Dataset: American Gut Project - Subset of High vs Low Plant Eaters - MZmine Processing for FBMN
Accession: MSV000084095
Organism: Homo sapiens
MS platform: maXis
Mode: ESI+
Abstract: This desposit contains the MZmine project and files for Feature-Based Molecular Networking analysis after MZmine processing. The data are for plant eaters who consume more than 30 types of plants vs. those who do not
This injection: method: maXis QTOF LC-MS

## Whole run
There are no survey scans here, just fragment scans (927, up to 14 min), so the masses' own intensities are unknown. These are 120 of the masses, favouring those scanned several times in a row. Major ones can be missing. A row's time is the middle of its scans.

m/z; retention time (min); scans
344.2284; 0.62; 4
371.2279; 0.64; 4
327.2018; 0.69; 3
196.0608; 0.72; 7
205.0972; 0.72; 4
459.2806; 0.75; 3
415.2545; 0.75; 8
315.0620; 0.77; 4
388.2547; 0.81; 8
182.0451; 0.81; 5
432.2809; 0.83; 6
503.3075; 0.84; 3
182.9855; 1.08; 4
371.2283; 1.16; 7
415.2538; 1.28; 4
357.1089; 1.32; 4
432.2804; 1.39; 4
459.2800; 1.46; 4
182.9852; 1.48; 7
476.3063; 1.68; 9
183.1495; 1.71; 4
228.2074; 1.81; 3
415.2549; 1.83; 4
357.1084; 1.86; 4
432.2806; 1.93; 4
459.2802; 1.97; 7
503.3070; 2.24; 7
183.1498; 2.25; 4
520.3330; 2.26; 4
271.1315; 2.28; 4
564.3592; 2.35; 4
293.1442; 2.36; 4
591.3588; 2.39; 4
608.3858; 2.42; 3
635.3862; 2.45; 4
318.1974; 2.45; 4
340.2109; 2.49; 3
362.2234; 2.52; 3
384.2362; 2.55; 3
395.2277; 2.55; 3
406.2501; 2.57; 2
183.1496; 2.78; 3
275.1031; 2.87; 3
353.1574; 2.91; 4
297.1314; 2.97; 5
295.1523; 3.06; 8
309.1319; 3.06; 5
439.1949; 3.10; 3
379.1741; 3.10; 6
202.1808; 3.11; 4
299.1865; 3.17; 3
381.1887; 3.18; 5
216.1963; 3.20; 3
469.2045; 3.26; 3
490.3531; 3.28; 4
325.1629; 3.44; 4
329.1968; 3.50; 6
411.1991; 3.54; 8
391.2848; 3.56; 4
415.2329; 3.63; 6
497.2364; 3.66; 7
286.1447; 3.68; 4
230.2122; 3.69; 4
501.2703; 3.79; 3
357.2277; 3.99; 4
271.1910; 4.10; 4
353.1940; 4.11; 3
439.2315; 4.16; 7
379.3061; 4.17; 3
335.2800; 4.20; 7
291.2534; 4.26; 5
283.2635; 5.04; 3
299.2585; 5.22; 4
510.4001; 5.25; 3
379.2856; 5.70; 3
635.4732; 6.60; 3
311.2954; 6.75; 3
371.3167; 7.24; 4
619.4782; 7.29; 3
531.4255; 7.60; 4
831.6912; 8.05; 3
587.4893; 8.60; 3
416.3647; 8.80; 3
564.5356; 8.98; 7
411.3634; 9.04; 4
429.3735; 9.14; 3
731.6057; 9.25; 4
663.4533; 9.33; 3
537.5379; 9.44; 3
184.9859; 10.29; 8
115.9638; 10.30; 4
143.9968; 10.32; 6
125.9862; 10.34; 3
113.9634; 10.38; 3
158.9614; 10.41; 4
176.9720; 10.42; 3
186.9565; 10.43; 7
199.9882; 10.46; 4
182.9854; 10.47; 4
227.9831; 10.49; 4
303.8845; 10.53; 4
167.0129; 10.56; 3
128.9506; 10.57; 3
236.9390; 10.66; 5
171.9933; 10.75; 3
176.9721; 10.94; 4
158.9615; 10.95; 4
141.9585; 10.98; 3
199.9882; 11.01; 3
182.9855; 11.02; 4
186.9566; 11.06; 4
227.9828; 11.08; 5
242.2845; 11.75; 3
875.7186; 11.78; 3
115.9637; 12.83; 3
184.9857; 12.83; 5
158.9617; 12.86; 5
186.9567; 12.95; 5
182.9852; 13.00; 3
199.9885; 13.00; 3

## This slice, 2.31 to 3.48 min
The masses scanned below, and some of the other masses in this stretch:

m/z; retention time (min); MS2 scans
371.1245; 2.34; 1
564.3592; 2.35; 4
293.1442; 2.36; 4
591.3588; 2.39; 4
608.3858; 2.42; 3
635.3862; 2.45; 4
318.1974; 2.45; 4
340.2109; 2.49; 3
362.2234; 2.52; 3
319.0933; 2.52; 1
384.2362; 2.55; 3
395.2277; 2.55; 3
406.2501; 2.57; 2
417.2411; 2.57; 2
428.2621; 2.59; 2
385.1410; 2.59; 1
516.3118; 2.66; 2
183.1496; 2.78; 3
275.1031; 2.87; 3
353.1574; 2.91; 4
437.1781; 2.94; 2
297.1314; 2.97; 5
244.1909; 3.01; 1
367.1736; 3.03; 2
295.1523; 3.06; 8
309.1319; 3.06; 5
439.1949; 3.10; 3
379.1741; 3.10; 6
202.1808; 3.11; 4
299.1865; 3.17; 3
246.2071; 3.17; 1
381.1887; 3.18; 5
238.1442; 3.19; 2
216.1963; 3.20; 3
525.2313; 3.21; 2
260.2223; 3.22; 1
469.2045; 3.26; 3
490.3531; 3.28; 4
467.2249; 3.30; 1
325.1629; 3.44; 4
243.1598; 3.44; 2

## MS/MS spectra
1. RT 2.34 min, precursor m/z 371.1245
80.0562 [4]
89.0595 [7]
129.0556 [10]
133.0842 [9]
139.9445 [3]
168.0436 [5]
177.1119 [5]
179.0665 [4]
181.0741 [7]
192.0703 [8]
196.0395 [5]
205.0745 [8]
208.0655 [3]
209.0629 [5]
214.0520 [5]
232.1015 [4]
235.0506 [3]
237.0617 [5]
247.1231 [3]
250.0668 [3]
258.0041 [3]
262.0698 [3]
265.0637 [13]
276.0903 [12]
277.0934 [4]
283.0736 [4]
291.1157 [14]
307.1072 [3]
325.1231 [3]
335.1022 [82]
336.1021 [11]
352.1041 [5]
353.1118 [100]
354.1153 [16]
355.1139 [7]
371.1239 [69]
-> Losses from the precursor: H2O to 353.1118, 2 H2O to 335.1022. By mass alone: 89.0595 C4H9O2+. No formula scored well. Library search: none.

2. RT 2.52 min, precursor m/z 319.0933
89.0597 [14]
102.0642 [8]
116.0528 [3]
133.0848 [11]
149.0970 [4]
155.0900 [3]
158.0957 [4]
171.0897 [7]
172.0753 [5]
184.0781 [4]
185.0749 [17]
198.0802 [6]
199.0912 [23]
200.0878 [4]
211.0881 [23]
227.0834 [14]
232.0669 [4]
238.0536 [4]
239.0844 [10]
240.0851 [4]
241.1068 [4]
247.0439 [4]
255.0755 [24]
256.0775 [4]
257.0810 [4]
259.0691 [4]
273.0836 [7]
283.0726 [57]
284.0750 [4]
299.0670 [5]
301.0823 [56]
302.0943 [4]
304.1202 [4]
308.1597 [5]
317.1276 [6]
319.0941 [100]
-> Losses from the precursor: H2O to 301.0823, 2 H2O to 283.0726, CH2O2 + H2O to 255.0755. By mass alone: 158.0957 C11H12N+, 89.0597 C4H9O2+. No formula scored well. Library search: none.

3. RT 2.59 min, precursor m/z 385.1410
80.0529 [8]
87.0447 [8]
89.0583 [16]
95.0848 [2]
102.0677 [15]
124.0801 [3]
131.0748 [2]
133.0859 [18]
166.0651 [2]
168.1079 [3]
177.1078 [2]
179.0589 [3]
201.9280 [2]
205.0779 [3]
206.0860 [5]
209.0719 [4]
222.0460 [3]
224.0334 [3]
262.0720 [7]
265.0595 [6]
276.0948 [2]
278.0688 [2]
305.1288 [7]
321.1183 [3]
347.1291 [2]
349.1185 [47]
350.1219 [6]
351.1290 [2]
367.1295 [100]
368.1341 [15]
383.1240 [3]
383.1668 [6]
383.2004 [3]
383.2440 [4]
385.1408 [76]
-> Losses from the precursor: H2O to 367.1295, 2 H2O to 349.1185. By mass alone: 133.0859 C6H13O3+, 87.0447 C4H7O2+. No formula scored well. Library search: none.

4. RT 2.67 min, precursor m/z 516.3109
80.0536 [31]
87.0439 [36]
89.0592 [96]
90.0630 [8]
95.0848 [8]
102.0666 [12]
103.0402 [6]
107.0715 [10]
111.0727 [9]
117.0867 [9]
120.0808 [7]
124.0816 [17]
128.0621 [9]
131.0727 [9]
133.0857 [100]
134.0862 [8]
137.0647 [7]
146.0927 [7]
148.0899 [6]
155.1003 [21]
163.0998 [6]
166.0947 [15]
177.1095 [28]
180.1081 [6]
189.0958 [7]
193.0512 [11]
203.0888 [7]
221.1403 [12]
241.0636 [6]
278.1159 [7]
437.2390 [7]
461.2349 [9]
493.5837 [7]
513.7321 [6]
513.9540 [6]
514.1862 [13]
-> By mass alone: 133.0857 C6H13O3+, 120.0808 C8H10N+, 95.0848 C7H11+, 89.0592 C4H9O2+, 87.0439 C4H7O2+. No formula scored well. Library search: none.

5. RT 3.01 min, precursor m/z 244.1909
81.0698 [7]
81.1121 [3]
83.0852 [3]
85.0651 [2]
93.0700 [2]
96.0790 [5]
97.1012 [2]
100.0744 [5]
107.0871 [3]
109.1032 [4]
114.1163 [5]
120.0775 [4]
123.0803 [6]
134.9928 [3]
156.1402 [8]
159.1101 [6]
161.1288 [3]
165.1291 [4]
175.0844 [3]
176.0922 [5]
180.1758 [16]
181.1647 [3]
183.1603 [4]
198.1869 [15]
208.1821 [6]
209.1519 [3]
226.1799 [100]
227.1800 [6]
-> C13H26NO3+; most likely C13H25NO3 as [M+H]+. No structure assigned.
Fragment ions:
- m/z 81.0698 C6H9+ (loss of C7H17NO3)
- m/z 123.0803 C8H11O+
- m/z 226.1799 C13H24NO2+ (loss of H2O)
Structure candidates for C13H25NO3 [M+H]+, most likely first:
- N-Undecanoylglycine, CCCCCCCCCCC(=O)NCC(=O)O (14%)
- something else (86%)

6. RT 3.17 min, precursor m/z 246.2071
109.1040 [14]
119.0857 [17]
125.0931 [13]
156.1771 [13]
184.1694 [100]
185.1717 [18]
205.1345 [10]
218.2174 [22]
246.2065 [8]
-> Candidate ion formulas, none certain: C13H28NO3+ 0.23. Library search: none.

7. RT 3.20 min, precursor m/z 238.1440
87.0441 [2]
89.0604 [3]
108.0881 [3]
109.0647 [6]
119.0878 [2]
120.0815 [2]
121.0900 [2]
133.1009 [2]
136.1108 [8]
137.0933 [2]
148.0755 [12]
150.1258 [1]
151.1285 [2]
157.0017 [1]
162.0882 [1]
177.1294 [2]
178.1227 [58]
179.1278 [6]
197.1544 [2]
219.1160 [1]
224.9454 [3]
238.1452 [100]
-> Losses from the precursor: C2H4O2 to 178.1227. By mass alone: 109.0647 C7H9O+. Candidate ion formulas, none certain: C13H20NO3+ 0.27. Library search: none.

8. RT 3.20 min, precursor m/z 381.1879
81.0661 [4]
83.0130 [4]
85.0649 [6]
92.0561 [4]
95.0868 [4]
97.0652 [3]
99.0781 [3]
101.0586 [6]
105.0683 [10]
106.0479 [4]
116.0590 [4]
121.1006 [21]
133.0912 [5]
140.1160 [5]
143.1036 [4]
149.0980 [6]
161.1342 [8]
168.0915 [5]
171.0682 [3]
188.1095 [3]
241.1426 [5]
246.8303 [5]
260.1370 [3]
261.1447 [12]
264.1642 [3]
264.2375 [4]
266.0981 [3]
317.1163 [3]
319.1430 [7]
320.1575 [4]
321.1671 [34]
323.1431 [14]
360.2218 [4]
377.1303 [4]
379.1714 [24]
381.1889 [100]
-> Ion formula probably C18H30NaO7+.

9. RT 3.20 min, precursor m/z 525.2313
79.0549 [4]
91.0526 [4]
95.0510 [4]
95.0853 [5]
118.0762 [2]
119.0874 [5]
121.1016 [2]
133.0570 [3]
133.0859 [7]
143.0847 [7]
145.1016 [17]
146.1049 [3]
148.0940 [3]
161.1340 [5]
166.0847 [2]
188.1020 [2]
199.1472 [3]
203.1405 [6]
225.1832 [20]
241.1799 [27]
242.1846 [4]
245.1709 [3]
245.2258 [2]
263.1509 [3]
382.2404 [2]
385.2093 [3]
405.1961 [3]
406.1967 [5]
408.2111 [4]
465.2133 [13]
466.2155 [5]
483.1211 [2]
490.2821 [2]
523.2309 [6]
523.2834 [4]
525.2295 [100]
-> Ion formula probably C24H38NaO11+.
Fragment ions:
- m/z 79.0549 C6H7+
- m/z 95.0853 C7H11+
- m/z 121.1016 C9H13+
- m/z 133.0859 C6H13O3+
- m/z 143.0847 C11H11+
- m/z 145.1016 C11H13+
- m/z 199.1472 C15H19+
- m/z 203.1405 C12H20NaO+
- m/z 225.1832 C12H26NaO2+
- m/z 241.1799 C14H25O3+
- m/z 245.2258 C18H29+
- m/z 408.2111 C20H33NaO7+•
- m/z 465.2133 C24H33O9+
- m/z 525.2295 precursor

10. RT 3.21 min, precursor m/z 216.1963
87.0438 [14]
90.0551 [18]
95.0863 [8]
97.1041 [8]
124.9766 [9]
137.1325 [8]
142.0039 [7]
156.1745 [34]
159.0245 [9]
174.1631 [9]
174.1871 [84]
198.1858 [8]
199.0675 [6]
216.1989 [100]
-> Losses from the precursor: H2O to 198.1858, C2H4O2 to 156.1745. By mass alone: 156.1745 C10H22N+, 90.0551 C3H8NO2+, 87.0438 C4H7O2+. No formula scored well. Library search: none.

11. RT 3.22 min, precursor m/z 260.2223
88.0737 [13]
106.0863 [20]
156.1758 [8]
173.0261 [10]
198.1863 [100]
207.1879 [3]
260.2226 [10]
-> Ion formula probably C14H30NO3+. This scan alone may not settle the call.

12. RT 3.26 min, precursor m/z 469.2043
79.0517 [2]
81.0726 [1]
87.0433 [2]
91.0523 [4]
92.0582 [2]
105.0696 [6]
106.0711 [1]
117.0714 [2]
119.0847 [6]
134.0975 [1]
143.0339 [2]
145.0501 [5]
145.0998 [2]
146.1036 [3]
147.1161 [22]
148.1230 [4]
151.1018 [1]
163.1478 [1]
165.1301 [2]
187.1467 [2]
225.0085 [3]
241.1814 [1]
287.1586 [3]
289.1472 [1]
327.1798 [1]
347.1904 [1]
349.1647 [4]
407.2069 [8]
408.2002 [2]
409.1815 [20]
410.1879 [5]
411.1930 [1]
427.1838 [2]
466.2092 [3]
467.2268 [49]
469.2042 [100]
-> Ion formula probably C21H34NaO10+. Another ion of the same compound would help confirm this.

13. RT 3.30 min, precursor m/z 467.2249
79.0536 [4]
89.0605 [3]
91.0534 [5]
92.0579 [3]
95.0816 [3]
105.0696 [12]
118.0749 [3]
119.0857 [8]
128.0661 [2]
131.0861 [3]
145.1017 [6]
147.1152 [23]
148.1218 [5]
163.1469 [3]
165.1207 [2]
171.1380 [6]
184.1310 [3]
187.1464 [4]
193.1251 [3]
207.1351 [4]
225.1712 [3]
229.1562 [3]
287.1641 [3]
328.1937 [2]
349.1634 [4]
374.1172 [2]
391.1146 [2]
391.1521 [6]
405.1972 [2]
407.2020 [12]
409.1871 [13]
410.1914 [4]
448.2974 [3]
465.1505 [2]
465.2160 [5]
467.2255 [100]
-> Ion formula probably C22H36NaO9+. This scan alone may not settle the call.

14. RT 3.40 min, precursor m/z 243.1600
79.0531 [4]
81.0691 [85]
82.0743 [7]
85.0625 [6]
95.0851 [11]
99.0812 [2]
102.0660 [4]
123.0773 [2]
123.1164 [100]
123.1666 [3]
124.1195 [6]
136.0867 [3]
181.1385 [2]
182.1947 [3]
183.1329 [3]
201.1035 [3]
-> C13H23O4+; most likely C13H22O4 as [M+H]+. No structure assigned. This scan alone may not settle the call.
Fragment ions:
- m/z 81.0691 C6H9+ (loss of C7H14O4)
- m/z 95.0851 C7H11+ (loss of C6H12O4)
- m/z 123.1164 C9H15+ (loss of C4H8O4)

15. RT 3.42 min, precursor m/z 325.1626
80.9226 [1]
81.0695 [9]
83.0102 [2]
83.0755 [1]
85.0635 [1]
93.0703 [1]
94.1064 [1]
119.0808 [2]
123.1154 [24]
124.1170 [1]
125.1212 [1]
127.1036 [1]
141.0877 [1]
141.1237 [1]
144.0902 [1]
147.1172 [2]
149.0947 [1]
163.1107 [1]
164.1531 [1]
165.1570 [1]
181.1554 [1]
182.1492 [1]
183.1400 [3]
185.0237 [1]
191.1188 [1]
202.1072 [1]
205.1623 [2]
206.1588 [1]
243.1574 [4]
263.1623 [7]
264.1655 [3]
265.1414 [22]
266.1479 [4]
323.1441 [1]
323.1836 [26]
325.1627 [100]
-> C15H26NaO6+; most likely C15H26O6 as [M+Na]+. No structure assigned.

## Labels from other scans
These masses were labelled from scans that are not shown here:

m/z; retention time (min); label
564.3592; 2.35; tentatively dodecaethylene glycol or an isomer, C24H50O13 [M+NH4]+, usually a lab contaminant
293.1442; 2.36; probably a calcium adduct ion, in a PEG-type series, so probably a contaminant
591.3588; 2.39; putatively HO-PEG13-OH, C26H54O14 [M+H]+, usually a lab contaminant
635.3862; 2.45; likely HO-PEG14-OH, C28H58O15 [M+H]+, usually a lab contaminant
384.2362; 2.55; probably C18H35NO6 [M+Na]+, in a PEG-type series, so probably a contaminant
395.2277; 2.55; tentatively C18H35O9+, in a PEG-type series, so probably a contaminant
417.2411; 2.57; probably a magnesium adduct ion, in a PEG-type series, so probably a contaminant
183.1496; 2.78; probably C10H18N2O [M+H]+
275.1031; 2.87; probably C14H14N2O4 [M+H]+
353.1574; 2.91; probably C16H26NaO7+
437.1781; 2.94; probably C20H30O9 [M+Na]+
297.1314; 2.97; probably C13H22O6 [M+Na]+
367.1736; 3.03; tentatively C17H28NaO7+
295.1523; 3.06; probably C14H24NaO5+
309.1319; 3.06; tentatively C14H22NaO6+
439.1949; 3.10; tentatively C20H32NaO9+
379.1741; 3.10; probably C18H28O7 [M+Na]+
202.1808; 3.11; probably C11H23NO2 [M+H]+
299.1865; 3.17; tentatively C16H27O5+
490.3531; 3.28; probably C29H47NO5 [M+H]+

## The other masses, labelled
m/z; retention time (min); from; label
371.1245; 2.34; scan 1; unknown
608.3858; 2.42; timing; probably [M+NH4]+ of the molecule that gives 591.3588 (putatively HO-PEG13-OH), usually a lab contaminant
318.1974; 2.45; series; likely an ethoxylated polymer, one of a series 44.026 Da apart in neutral mass
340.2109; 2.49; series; likely an ethoxylated polymer, one of a series 44.026 Da apart in neutral mass
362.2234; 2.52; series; likely an ethoxylated polymer, one of a series 44.026 Da apart in neutral mass
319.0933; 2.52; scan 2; unknown
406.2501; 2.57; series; likely an ethoxylated polymer, one of a series 44.026 Da apart in neutral mass
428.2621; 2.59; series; likely an ethoxylated polymer, one of a series 44.026 Da apart in neutral mass
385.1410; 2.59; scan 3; unknown
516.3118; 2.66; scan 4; unknown
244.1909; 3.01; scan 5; probably C13H25NO3 [M+H]+
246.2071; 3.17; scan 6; unknown
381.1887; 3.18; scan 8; tentatively C18H30NaO7+
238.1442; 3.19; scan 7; unknown
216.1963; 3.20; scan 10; unknown
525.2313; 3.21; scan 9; tentatively C24H38NaO11+
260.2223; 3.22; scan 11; tentatively C14H30NO3+
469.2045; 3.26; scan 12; tentatively C21H34NaO10+
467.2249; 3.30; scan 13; tentatively C22H36NaO9+
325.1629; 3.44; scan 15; probably C15H26O6 [M+Na]+
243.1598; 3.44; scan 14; probably C13H22O4 [M+H]+

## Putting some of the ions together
- At 2.39 min, 2 masses probably come from one molecule, putatively HO-PEG13-OH (C26H54O14), usually a lab contaminant: 591.3588 [M+H]+ and 608.3858 [M+NH4]+.